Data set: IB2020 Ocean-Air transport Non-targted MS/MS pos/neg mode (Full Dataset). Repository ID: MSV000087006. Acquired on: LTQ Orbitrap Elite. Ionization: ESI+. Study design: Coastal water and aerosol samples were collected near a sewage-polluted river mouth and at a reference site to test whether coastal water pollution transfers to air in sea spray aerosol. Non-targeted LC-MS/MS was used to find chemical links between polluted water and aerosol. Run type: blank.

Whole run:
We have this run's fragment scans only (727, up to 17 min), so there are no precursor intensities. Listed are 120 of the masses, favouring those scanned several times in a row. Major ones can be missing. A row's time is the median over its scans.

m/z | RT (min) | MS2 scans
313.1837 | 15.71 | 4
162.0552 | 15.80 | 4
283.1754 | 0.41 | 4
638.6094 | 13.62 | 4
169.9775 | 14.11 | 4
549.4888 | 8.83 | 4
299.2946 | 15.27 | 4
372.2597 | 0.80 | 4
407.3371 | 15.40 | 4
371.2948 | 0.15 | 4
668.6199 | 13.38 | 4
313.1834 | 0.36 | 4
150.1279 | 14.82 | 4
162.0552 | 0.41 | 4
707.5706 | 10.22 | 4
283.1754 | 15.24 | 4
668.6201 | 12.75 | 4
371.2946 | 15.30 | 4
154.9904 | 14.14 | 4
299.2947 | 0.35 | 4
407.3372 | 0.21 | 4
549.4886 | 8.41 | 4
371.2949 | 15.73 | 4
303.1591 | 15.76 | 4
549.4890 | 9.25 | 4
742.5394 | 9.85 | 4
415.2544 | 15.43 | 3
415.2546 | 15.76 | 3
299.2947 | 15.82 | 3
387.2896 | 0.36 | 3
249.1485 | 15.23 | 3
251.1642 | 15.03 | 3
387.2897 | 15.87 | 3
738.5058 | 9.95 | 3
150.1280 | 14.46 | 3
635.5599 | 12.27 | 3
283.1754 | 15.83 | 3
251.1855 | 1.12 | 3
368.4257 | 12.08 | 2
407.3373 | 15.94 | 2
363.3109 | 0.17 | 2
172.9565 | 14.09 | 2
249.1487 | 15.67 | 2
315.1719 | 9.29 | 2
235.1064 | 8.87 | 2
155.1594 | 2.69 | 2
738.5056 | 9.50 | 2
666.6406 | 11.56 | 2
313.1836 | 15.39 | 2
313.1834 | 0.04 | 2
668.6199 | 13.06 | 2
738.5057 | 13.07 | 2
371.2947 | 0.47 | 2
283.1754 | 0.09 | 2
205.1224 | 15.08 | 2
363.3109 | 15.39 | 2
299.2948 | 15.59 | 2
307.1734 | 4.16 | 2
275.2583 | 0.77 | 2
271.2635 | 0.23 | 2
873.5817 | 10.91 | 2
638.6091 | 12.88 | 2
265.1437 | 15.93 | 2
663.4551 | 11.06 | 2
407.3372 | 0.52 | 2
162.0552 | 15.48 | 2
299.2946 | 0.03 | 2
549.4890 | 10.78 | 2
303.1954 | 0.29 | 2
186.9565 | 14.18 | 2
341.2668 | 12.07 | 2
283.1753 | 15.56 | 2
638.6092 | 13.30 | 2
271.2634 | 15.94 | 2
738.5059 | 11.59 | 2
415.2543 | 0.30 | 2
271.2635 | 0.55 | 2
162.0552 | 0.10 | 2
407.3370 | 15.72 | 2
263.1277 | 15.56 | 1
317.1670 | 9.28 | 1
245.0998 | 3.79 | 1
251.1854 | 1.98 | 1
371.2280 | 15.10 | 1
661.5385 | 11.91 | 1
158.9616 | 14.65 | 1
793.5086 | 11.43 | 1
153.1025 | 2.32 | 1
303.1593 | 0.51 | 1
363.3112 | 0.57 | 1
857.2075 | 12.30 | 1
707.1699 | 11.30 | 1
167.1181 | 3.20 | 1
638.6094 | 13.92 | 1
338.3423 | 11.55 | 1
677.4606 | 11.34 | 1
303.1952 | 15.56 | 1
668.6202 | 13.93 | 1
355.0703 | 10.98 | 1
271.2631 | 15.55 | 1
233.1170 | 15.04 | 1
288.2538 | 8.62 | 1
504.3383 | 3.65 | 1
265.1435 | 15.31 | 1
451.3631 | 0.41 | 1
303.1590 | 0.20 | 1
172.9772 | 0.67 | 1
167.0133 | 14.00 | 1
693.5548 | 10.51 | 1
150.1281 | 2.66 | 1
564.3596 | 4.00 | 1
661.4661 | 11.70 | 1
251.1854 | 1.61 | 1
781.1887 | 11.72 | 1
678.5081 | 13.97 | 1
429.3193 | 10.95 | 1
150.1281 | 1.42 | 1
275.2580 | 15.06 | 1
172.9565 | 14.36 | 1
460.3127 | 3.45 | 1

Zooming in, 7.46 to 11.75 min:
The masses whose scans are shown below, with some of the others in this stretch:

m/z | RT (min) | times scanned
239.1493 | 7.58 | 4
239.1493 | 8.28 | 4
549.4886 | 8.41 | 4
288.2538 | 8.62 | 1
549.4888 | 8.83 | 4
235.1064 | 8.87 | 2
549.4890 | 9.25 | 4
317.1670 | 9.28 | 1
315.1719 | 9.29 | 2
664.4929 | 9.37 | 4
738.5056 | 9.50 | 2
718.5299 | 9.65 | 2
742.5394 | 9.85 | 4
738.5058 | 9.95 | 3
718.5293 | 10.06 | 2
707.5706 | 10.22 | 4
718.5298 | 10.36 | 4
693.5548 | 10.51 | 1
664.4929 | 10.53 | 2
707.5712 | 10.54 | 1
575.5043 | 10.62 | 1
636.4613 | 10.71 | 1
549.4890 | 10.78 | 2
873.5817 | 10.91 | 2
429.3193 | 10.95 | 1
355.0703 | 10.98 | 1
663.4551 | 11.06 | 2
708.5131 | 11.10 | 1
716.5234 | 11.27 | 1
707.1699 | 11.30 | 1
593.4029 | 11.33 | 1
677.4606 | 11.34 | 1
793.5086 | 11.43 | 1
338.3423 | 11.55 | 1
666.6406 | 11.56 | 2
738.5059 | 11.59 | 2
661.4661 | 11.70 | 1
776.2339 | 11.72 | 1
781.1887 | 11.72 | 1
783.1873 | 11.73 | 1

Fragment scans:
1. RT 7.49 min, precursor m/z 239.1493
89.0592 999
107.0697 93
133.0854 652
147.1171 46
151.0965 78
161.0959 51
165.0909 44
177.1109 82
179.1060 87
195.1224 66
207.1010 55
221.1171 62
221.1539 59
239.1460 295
Tentatively pentaethylene glycol, OCCOCCOCCOCCOCCO (C10H22O6, [M+H]+). Estimated probability 0.59. Class: Organooxygen compounds.
Structure candidates for C10H22O6 [M+H]+, most likely first: pentaethylene glycol, OCCOCCOCCOCCOCCO 0.59 | other 0.41
Peaks: 89.0592 C4H9O2+ | 107.0697 C4H11O3+ | 133.0854 C6H13O3+ | 151.0965 C6H15O4+ | 177.1109 C8H17O4+ | 195.1224 C8H19O5+ | 239.1460 precursor

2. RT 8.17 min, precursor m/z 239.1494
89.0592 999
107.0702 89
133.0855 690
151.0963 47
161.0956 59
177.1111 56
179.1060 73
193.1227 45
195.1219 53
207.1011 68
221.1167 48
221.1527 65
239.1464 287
Tentatively pentaethylene glycol, OCCOCCOCCOCCOCCO (C10H22O6, [M+H]+). Estimated probability 0.59.
Structure candidates for C10H22O6 [M+H]+, most likely first: pentaethylene glycol, OCCOCCOCCOCCOCCO 0.59 | other 0.41
Peaks: 89.0592 C4H9O2+ | 107.0702 C4H11O3+ | 133.0855 C6H13O3+ | 151.0963 C6H15O4+ | 177.1111 C8H17O4+ | 195.1219 C8H19O5+ | 239.1464 precursor

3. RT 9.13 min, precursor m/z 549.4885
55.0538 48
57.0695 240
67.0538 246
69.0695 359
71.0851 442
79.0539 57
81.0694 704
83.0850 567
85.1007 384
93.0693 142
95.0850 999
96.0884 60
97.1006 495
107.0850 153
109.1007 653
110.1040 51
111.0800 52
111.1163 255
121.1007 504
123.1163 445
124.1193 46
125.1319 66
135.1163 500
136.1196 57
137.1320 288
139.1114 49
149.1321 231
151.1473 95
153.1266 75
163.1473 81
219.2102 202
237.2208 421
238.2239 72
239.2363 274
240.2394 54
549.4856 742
Ion C35H65O4+, likely [M+H-H2O]+ of C35H66O5; structure open. Estimated probability 0.90. Class: Glycerolipids.
Peaks: 55.0538 C4H7+ | 57.0695 C4H9+ | 67.0538 C5H7+ | 69.0695 C5H9+ | 71.0851 C5H11+ | 79.0539 C6H7+ | 81.0694 C6H9+ | 83.0850 C6H11+ | 85.1007 C6H13+ | 93.0693 C7H9+ | 95.0850 C7H11+ | 97.1006 C7H13+ | 107.0850 C8H11+ | 109.1007 C8H13+ | 111.0800 C7H11O+ | 111.1163 C8H15+ | 121.1007 C9H13+ | 123.1163 C9H15+ | 125.1319 C9H17+ | 135.1163 C10H15+ | 137.1320 C10H17+ | 139.1114 C9H15O+ | 149.1321 C11H17+ | 151.1473 C11H19+ | 153.1266 C10H17O+ | 163.1473 C12H19+ | 219.2102 C16H27+ | 237.2208 C16H29O+ | 239.2363 C16H31O+ | 549.4856 precursor

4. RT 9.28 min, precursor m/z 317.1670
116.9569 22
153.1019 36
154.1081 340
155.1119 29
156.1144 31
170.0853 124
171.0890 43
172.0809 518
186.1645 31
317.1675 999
Low-mass fragments fit 154.1081 C6H12N5+, 153.1019 C8H13N2O+. No formula scored well. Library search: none.

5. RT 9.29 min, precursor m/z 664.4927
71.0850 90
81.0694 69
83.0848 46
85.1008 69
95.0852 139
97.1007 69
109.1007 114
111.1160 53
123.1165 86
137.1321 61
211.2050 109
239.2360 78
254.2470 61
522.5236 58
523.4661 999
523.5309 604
The ion is C35H71NO8P+.

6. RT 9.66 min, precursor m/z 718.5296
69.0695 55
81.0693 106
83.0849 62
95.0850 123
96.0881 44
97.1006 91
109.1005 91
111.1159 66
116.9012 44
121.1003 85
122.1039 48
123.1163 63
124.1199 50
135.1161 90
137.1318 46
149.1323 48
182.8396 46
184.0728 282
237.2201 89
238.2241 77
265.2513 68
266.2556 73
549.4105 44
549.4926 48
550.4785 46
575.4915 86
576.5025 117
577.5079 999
Tentative composition C35H76NO13+. A better scan would help confirm this.

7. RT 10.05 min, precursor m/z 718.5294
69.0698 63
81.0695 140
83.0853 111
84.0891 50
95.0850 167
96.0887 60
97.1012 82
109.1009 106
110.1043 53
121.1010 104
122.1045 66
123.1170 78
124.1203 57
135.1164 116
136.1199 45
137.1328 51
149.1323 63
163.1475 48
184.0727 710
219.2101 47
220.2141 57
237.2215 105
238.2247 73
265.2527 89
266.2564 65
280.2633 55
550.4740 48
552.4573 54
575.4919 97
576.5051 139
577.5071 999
Neutral losses: C2H8NO4P to 577.5071. Low-mass fragments fit 149.1323 C11H17+, 135.1164 C10H15+, 121.1010 C9H13+, 109.1009 C8H13+, 97.1012 C7H13+, 95.0850 C7H11+, 83.0853 C6H11+, 81.0695 C6H9+, 69.0698 C5H9+. No formula scored well. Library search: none.

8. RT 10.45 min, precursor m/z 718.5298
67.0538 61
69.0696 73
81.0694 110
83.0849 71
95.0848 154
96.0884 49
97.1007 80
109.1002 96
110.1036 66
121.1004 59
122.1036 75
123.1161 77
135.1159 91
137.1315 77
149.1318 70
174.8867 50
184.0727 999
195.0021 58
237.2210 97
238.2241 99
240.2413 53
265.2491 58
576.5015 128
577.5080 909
Neutral losses: C2H8NO4P to 577.5080. Low-mass fragments fit 149.1318 C11H17+, 137.1315 C10H17+, 135.1159 C10H15+, 123.1161 C9H15+, 121.1004 C9H13+, 109.1002 C8H13+, 97.1007 C7H13+, 95.0848 C7H11+, 83.0849 C6H11+, 81.0694 C6H9+, 69.0696 C5H9+, 67.0538 C5H7+. No formula scored well. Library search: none.

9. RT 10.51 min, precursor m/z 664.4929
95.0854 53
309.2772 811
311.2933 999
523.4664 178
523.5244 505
The ion is C35H71NO8P+. Estimated probability 0.98. Class: Glycerophospholipids. A better scan would help confirm this.
Peaks: 95.0854 C7H11+ | 309.2772 C20H37O2+ | 311.2933 C20H39O2+

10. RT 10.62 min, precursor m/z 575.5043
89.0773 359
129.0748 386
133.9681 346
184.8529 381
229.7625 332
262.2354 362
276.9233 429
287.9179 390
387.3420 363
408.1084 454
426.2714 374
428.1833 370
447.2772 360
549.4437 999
The ion is C37H67O4+. A better scan would help confirm this.

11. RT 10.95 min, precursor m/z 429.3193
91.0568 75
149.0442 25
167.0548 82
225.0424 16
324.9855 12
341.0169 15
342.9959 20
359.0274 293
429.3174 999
Reads as siloxane background ion. Estimated probability 0.95.

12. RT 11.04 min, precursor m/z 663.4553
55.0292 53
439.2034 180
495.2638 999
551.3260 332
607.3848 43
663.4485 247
Tentatively Tris(2,4-di-tert-butylphenyl)phosphate, CC(C)(C)c1ccc(OP(=O)(Oc2ccc(C(C)(C)C)cc2C(C)(C)C)Oc2ccc(C(C)(C)C)cc2C(C)(C)C)c(C(C)(C)C)c1 or a related isomer (C42H63O4P, [M+H]+). A better scan would help confirm this. Estimated probability 0.60.
Structure candidates for C42H63O4P [M+H]+, most likely first: Tris(2,4-di-tert-butylphenyl)phosphate, CC(C)(C)c1ccc(OP(=O)(Oc2ccc(C(C)(C)C)cc2C(C)(C)C)Oc2ccc(C(C)(C)C)cc2C(C)(C)C)c(C(C)(C)C)c1 0.34 | other 0.66
Peaks: 495.2638 C30H40O4P+ | 551.3260 C34H48O4P+ | 663.4485 precursor

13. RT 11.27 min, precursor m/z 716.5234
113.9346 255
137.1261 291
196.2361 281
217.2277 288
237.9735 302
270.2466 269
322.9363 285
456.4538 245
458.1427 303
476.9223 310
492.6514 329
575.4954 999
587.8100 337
Tentative composition C39H75NO8P+.

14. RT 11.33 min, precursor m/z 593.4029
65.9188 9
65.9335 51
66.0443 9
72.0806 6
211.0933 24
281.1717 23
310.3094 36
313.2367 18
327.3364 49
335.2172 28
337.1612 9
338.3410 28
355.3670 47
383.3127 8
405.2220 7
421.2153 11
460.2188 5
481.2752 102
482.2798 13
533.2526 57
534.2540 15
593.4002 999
The ion is C32H58NaO8+. A better scan would help confirm this.

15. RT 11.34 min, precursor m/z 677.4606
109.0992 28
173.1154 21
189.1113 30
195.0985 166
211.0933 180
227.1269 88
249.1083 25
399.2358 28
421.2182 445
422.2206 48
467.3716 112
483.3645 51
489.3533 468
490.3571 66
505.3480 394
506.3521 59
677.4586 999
Tentative composition C37H66NaO9+.
Peaks: 189.1113 C9H17O4+ | 195.0985 C9H16NaO3+ | 211.0933 C9H16NaO4+ | 227.1269 C12H19O4+ | 249.1083 C12H18NaO4+ | 399.2358 C21H35O7+ | 421.2182 C21H34NaO7+ | 467.3716 C28H51O5+ | 489.3533 C28H50NaO5+ | 505.3480 C28H50NaO6+ | 677.4586 precursor

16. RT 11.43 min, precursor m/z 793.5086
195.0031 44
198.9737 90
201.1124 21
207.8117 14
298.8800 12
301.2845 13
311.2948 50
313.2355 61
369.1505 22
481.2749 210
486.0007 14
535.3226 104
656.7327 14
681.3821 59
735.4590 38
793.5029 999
Ion C42H74NaO12+, likely [M+Na]+ of C42H74O12; structure open. Estimated probability 0.73.
Structure candidates for C42H74O12 [M+Na]+, most likely first: CCCCC(CC)COC(=O)CCCCC(=O)OCC(C)COC(=O)CCCCC(=O)OCC(C)COC(=O)CCCCC(=O)OCC(CC)CCCC (in silico) 0.10 | other 0.90
Peaks: 313.2355 C18H33O4+ | 369.1505 C16H26NaO8+ | 481.2749 C24H42NaO8+ | 793.5029 precursor

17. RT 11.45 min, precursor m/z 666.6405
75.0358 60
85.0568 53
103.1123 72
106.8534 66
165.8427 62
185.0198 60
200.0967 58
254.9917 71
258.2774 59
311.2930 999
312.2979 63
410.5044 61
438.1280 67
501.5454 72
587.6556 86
Tentative composition C42H84NO4+. Estimated probability 0.75.
Structure candidates for C42H84NO4 [M]+, most likely first: dimethylbis[2-(octadecanoyloxy)ethyl]azanium, CCCCCCCCCCCCCCCCCC(=O)OCC[N+](C)(C)CCOC(=O)CCCCCCCCCCCCCCCCC 0.10 | other 0.90
Peaks: 258.2774 C16H36NO+ | 311.2930 C20H39O2+

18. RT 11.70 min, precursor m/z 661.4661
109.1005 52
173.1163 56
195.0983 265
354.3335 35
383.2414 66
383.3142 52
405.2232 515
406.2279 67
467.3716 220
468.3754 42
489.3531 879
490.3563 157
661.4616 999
Tentative composition C37H66NaO8+.
Peaks: 109.1005 C8H13+ | 173.1163 C9H17O3+ | 195.0983 C9H16NaO3+ | 383.2414 C21H35O6+ | 383.3142 C23H43O4+ | 405.2232 C21H34NaO6+ | 467.3716 C28H51O5+ | 489.3531 C28H50NaO5+ | 661.4616 precursor

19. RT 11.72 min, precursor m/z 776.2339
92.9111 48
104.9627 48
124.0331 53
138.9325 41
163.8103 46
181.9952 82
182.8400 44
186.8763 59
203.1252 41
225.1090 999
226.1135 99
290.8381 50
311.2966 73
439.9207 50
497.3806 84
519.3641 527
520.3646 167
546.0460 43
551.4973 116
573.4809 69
Reads as siloxane background ion. A better scan would help confirm this. Estimated probability 0.93.

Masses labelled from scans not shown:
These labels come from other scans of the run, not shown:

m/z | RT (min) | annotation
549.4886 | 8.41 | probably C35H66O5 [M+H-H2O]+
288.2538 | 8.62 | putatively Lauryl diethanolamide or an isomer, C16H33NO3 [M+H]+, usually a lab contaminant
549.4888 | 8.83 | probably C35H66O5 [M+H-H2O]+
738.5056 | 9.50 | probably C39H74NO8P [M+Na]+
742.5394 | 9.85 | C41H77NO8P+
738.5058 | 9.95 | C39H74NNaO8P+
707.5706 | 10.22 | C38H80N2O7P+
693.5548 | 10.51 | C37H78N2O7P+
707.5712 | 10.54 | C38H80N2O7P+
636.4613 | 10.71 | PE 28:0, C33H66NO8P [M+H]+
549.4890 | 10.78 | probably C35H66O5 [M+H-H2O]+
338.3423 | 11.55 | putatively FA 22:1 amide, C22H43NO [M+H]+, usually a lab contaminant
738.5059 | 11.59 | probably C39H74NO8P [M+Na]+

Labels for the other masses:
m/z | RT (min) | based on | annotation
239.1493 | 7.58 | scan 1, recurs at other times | tentatively pentaethylene glycol, C10H22O6 [M+H]+, usually a lab contaminant (perhaps background, or a peak's tail)
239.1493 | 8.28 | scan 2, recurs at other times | tentatively pentaethylene glycol, C10H22O6 [M+H]+, usually a lab contaminant (perhaps background, or a peak's tail)
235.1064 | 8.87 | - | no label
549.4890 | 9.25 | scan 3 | probably C35H66O5 [M+H-H2O]+
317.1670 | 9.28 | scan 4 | no label
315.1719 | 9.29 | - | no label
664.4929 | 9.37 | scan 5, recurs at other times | probably C35H71NO8P+ (perhaps background, or a peak's tail)
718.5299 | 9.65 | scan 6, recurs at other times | tentatively C35H76NO13+ (perhaps background, or a peak's tail)
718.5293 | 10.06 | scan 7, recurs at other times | no label (perhaps background, or a peak's tail)
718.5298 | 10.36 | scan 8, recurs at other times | no label (perhaps background, or a peak's tail)
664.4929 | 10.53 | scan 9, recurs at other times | probably C35H71NO8P+ (perhaps background, or a peak's tail)
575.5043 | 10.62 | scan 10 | probably C37H67O4+
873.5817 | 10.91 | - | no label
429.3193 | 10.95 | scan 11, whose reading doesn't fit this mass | no label
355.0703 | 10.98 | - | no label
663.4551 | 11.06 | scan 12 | tentatively Tris(2,4-di-tert-butylphenyl)phosphate or an isomer, C42H63O4P [M+H]+, usually a lab contaminant
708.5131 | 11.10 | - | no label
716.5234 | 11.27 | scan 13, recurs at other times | tentatively C39H75NO8P+ (perhaps background, or a peak's tail)
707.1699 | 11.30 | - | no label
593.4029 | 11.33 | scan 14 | probably C32H58NaO8+
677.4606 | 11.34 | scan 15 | tentatively C37H66NaO9+
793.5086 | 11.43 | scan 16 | probably C42H74O12 [M+Na]+
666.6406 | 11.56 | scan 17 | tentatively C42H84NO4+
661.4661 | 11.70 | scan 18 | tentatively C37H66NaO8+
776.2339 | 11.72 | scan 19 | probably a siloxane background ion
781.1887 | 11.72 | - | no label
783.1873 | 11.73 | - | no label